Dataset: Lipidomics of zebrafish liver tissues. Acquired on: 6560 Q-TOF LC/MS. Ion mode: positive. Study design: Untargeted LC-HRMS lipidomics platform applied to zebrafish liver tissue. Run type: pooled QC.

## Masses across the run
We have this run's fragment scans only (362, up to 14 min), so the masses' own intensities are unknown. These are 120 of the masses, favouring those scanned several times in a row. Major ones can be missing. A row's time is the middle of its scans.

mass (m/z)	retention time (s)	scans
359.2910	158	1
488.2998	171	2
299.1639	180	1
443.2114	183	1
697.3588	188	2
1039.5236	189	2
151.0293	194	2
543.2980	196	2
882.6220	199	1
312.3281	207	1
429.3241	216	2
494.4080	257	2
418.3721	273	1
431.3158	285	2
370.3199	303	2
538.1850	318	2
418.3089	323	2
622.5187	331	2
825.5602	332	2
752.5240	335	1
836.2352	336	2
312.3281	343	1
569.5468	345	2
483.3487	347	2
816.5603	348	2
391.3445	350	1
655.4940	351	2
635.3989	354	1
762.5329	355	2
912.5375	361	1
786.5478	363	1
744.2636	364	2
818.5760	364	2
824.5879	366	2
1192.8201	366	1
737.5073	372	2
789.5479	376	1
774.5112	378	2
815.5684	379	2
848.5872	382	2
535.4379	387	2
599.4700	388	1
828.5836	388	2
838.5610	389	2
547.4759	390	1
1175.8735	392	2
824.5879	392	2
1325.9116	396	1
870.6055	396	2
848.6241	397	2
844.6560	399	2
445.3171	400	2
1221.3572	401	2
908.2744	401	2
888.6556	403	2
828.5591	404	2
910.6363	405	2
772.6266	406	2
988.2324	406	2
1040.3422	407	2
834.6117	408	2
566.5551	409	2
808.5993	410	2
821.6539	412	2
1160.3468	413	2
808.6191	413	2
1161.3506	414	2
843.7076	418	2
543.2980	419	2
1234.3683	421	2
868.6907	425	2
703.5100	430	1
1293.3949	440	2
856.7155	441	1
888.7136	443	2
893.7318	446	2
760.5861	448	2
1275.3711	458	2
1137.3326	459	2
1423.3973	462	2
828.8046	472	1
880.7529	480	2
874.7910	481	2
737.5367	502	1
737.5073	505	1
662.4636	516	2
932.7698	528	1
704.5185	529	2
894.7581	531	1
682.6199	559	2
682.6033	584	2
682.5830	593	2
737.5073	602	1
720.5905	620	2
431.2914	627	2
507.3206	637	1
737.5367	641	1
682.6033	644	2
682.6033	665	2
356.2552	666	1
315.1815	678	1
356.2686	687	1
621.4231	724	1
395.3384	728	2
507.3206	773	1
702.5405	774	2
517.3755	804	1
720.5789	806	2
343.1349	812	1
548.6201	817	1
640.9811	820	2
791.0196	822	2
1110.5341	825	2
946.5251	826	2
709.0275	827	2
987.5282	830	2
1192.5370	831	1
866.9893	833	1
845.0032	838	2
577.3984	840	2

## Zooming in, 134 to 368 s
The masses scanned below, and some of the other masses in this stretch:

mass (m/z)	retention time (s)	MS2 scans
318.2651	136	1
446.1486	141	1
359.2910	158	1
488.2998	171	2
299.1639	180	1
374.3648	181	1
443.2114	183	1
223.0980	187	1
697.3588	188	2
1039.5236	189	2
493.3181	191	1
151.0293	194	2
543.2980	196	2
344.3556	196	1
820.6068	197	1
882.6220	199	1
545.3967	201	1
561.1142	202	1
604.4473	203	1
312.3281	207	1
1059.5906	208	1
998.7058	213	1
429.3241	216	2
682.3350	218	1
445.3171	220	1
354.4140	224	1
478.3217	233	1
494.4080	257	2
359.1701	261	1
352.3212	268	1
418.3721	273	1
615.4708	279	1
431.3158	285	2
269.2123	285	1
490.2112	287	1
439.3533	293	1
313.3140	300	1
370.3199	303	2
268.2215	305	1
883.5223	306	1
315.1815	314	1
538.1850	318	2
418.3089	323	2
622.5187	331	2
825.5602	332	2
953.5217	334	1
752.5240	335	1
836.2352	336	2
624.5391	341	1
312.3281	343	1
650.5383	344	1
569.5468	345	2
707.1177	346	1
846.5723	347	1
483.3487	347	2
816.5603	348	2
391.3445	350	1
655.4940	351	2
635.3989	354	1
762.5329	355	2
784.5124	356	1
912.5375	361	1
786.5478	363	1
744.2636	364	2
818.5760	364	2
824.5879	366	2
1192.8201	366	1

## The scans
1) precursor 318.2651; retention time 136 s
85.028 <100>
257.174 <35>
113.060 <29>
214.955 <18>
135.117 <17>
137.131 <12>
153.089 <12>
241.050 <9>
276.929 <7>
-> By mass alone: 85.028 C4H5O2+. Ranked ion formulas (unconfirmed): C17H36NO4+, score 0.14.

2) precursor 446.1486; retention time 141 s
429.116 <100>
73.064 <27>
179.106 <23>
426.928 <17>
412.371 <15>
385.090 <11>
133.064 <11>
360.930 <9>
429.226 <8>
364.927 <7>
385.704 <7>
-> [M+NH4]+ of C22H20O9; a weak lead is O=C1OCCOCCOC(=O)c2ccc(cc2)C(=O)OCCOC(=O)c2ccc1cc2 or something close to it. Class: Carboxylic acids and derivatives. This scan alone may not settle the call.
Possible structures for C22H20O9 [M+NH4]+ (probability): O=C1OCCOCCOC(=O)c2ccc(cc2)C(=O)OCCOC(=O)c2ccc1cc2, p=0.35; O=C1OCCOCCOC(=O)c2cccc(c2)C(=O)OCCOC(=O)c2cccc1c2, p=0.20; not listed, p=0.45
Assigned peaks: 73.064 = C4H9O+; 133.064 = C9H9O+; 179.106 = C11H15O2+; 385.090 = C20H17O8+ (C2H7NO lost); 429.116 = C22H21O9+ (NH3 lost)

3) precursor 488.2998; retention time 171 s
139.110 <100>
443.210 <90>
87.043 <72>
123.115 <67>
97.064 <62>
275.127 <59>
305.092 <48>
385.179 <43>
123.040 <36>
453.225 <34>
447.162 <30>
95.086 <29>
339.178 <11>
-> By mass alone: 95.086 C7H11+, 87.043 C4H7O2+.

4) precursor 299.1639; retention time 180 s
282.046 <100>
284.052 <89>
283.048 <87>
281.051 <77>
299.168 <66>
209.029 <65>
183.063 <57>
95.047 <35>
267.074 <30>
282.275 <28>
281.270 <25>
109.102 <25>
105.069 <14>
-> The ion is C17H24NaO3+. This ion alone may not settle the call. Some main peaks are unassigned, so the spectrum may be mixed.

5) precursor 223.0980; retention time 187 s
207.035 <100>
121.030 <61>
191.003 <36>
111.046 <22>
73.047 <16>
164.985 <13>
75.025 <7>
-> Best ion formula, uncertain: C12H15O4+. This ion alone may not settle the call. Some main peaks are unassigned, so the spectrum may be mixed.

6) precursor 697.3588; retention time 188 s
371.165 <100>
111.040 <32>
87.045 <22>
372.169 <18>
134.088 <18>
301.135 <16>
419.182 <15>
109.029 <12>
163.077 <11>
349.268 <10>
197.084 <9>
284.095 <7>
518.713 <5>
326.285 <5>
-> By mass alone: 109.029 C6H5O2+, 87.045 C4H7O2+.

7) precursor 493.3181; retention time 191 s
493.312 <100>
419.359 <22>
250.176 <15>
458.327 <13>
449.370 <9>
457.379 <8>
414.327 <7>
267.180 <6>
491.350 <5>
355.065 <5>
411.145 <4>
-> The ion is C26H46NaO7+. This ion alone may not settle the call.

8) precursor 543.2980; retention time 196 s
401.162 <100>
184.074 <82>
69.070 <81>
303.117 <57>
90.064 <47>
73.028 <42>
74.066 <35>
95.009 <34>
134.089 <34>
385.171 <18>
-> By mass alone: 73.028 C3H5O2+, 69.070 C5H9+.

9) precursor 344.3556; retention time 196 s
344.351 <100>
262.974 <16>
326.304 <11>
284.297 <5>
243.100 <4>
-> Best ion formula, uncertain: C21H46NO2+.

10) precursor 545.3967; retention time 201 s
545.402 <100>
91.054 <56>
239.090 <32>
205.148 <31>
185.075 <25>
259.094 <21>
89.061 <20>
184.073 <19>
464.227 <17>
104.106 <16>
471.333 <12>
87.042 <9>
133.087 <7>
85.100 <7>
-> By mass alone: 104.106 C5H14NO+, 91.054 C7H7+, 85.100 C6H13+.

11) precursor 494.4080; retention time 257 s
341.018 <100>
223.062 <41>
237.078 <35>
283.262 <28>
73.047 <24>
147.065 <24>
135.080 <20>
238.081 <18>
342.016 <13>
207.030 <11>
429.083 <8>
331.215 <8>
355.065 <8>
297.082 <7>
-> The ion is C26H56NO7+. This scan alone may not settle the call. Some main peaks are unassigned, so the spectrum may be mixed.

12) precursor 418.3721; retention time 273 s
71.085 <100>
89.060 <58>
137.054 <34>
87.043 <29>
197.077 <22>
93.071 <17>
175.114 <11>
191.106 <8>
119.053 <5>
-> By mass alone: 89.060 C4H9O2+, 71.085 C5H11+.

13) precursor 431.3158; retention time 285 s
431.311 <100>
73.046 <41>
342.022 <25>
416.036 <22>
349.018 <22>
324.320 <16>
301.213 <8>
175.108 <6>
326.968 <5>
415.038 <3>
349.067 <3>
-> Best ion formula, uncertain: C25H44NaO4+. This ion alone may not settle the call. Some main peaks are unassigned, so the spectrum may be mixed.

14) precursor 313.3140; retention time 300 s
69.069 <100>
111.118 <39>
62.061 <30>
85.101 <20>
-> Best ion formula, uncertain: C20H41O2+.
Possible structures for C20H40O2 [M+H]+ (probability): [3-methyl-3-(4,8,12-trimethyltridecyl)oxiran-2-yl]methanol, CC(C)CCCC(C)CCCC(C)CCCC1(C)OC1CO, p=0.15; 2-[(Z)-octadec-9-enoxy]ethanol, CCCCCCCCC=CCCCCCCCCOCCO, p=0.05; not listed, p=0.80
Assigned peaks: 69.069 = C5H9+; 85.101 = C6H13+; 111.118 = C8H15+

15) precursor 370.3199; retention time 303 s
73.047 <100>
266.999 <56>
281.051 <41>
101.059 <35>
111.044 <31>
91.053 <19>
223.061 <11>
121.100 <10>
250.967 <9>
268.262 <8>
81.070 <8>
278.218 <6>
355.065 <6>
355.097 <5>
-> By mass alone: 91.053 C7H7+, 81.070 C6H9+.

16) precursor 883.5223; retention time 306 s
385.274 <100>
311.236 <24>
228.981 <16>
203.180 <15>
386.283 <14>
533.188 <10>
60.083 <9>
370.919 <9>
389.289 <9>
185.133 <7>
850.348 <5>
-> Best ion formula, uncertain: C47H78O13P+. The selected precursor is its M+2 isotope peak.

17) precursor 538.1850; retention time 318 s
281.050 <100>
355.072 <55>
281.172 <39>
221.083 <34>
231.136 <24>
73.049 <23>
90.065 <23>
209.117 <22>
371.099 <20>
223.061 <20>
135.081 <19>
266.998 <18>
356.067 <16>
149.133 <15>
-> By mass alone: 149.133 C11H17+, 135.081 C9H11O+.

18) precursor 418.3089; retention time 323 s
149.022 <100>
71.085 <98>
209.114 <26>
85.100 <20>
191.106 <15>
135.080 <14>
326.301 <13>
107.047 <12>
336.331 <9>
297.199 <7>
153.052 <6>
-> By mass alone: 85.100 C6H13+, 71.085 C5H11+.

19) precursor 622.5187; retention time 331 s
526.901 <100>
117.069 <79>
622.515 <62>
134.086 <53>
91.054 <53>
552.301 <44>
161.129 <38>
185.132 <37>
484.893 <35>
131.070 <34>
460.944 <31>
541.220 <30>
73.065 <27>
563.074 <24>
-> By mass alone: 91.054 C7H7+.

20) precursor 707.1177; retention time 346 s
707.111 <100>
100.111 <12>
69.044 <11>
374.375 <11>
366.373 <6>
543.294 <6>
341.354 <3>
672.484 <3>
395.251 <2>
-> By mass alone: 100.111 C6H14N+, 69.044 C3H5N2+.

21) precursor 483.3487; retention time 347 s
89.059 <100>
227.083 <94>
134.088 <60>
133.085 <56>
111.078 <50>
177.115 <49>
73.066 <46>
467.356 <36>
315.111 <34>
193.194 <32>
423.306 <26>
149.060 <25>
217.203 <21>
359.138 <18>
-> Best ion formula, uncertain: C29H48NaO4+. This ion alone may not settle the call.

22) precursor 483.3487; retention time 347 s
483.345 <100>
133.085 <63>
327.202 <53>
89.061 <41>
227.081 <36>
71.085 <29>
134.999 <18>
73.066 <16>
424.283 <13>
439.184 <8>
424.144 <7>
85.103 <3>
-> The ion is C29H48NaO4+. This ion alone may not settle the call.

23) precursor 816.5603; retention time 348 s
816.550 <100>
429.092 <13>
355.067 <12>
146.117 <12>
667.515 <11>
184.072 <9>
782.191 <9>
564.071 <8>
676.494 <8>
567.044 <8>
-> Best ion formula, uncertain: C47H79NO8P+.

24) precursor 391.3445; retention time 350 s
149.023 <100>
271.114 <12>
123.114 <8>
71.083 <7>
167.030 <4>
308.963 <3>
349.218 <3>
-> Best ion formula, uncertain: C22H47O5+. This spectrum alone may not be enough to confirm it.

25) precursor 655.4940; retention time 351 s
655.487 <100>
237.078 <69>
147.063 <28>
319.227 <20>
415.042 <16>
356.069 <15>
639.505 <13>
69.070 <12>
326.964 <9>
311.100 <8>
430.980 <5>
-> Best ion formula, uncertain: C39H68NaO6+. This ion alone may not settle the call.

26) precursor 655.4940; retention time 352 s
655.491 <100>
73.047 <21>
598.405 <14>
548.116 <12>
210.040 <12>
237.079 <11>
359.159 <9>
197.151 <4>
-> Best ion formula, uncertain: C39H68NaO6+. This ion alone may not settle the call.

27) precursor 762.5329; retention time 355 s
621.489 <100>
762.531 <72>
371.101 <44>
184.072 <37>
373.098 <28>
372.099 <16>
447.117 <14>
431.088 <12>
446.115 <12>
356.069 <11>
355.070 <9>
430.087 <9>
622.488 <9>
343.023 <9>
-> Probably PS 34:1, C40H76NO10P, as [M+H]+.

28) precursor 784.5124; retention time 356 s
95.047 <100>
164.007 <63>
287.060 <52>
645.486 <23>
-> Comes out with scan 27, and together they fit one molecule, C40H76NO10P, as [M+H]+ there and [M+Na]+ here. Without that clue: Best ion formula, uncertain: C42H75NO10P+. This scan alone may not settle the call.

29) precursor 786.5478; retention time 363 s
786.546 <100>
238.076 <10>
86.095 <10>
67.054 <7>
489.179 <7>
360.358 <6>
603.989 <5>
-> Probably PC O-36:6, C44H78NO7P, as [M+Na]+. This ion alone may not settle the call.
Assigned peaks: 67.054 = C5H7+; 360.358 = C23H47NNa+; 786.546 = precursor

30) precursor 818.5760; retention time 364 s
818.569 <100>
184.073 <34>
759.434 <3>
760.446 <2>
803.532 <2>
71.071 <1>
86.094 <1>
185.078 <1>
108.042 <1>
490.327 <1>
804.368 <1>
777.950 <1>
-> Best ion formula, uncertain: C45H82NNaO8P+. This ion alone may not settle the call.

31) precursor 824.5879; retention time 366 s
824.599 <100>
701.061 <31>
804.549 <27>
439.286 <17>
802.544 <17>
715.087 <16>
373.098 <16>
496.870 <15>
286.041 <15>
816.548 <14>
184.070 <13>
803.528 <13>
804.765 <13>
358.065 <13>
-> Best ion formula, uncertain: C46H83NO9P+.

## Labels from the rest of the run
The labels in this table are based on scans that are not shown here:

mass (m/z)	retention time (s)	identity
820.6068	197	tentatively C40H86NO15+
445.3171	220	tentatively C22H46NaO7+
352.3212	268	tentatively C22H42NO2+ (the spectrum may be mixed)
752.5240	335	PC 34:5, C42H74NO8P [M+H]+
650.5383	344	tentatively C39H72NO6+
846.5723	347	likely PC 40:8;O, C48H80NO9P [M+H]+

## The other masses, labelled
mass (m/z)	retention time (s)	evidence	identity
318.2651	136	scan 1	unknown
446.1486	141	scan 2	tentatively O=C1OCCOCCOC(=O)c2ccc(cc2)C(=O)OCCOC(=O)c2ccc1cc2 or an isomer, C22H20O9 [M+NH4]+, usually a lab contaminant
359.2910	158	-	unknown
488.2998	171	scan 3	unknown
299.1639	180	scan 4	probably C17H24NaO3+ (the spectrum may be mixed)
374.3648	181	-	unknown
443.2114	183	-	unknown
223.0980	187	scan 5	tentatively C12H15O4+ (the spectrum may be mixed)
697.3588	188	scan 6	unknown
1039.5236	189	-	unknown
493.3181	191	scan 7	probably C26H46NaO7+
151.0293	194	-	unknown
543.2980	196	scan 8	unknown
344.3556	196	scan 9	tentatively C21H46NO2+
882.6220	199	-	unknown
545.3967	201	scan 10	unknown
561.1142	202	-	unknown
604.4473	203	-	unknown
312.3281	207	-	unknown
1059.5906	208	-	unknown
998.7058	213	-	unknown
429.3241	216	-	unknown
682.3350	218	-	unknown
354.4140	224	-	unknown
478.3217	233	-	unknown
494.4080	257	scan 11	probably C26H56NO7+ (the spectrum may be mixed)
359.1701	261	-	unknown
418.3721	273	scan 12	unknown
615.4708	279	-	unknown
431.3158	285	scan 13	tentatively C25H44NaO4+ (the spectrum may be mixed)
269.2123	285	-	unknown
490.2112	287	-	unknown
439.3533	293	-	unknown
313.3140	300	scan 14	tentatively C20H41O2+
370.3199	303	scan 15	unknown
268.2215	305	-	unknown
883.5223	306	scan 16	perhaps an isotope peak of C47H78O13P+
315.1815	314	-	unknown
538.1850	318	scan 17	unknown
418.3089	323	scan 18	unknown
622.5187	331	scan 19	unknown
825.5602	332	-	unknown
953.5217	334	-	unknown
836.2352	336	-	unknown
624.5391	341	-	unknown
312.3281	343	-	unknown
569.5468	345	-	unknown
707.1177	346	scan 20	unknown
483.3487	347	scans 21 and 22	tentatively C29H48NaO4+
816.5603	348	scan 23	tentatively C47H79NO8P+
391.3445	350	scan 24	tentatively C22H47O5+
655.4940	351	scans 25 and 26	tentatively C39H68NaO6+
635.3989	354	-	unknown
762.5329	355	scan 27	likely PS 34:1, C40H76NO10P [M+H]+
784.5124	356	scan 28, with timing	tentatively C42H75NO10P+, though it may just be [M+Na]+ of the molecule that gives 762.5329 (likely PS 34:1)
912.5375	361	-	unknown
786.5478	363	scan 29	likely PC O-36:6, C44H78NO7P [M+Na]+
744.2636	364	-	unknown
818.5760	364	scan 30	tentatively C45H82NNaO8P+
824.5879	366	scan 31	tentatively C46H83NO9P+
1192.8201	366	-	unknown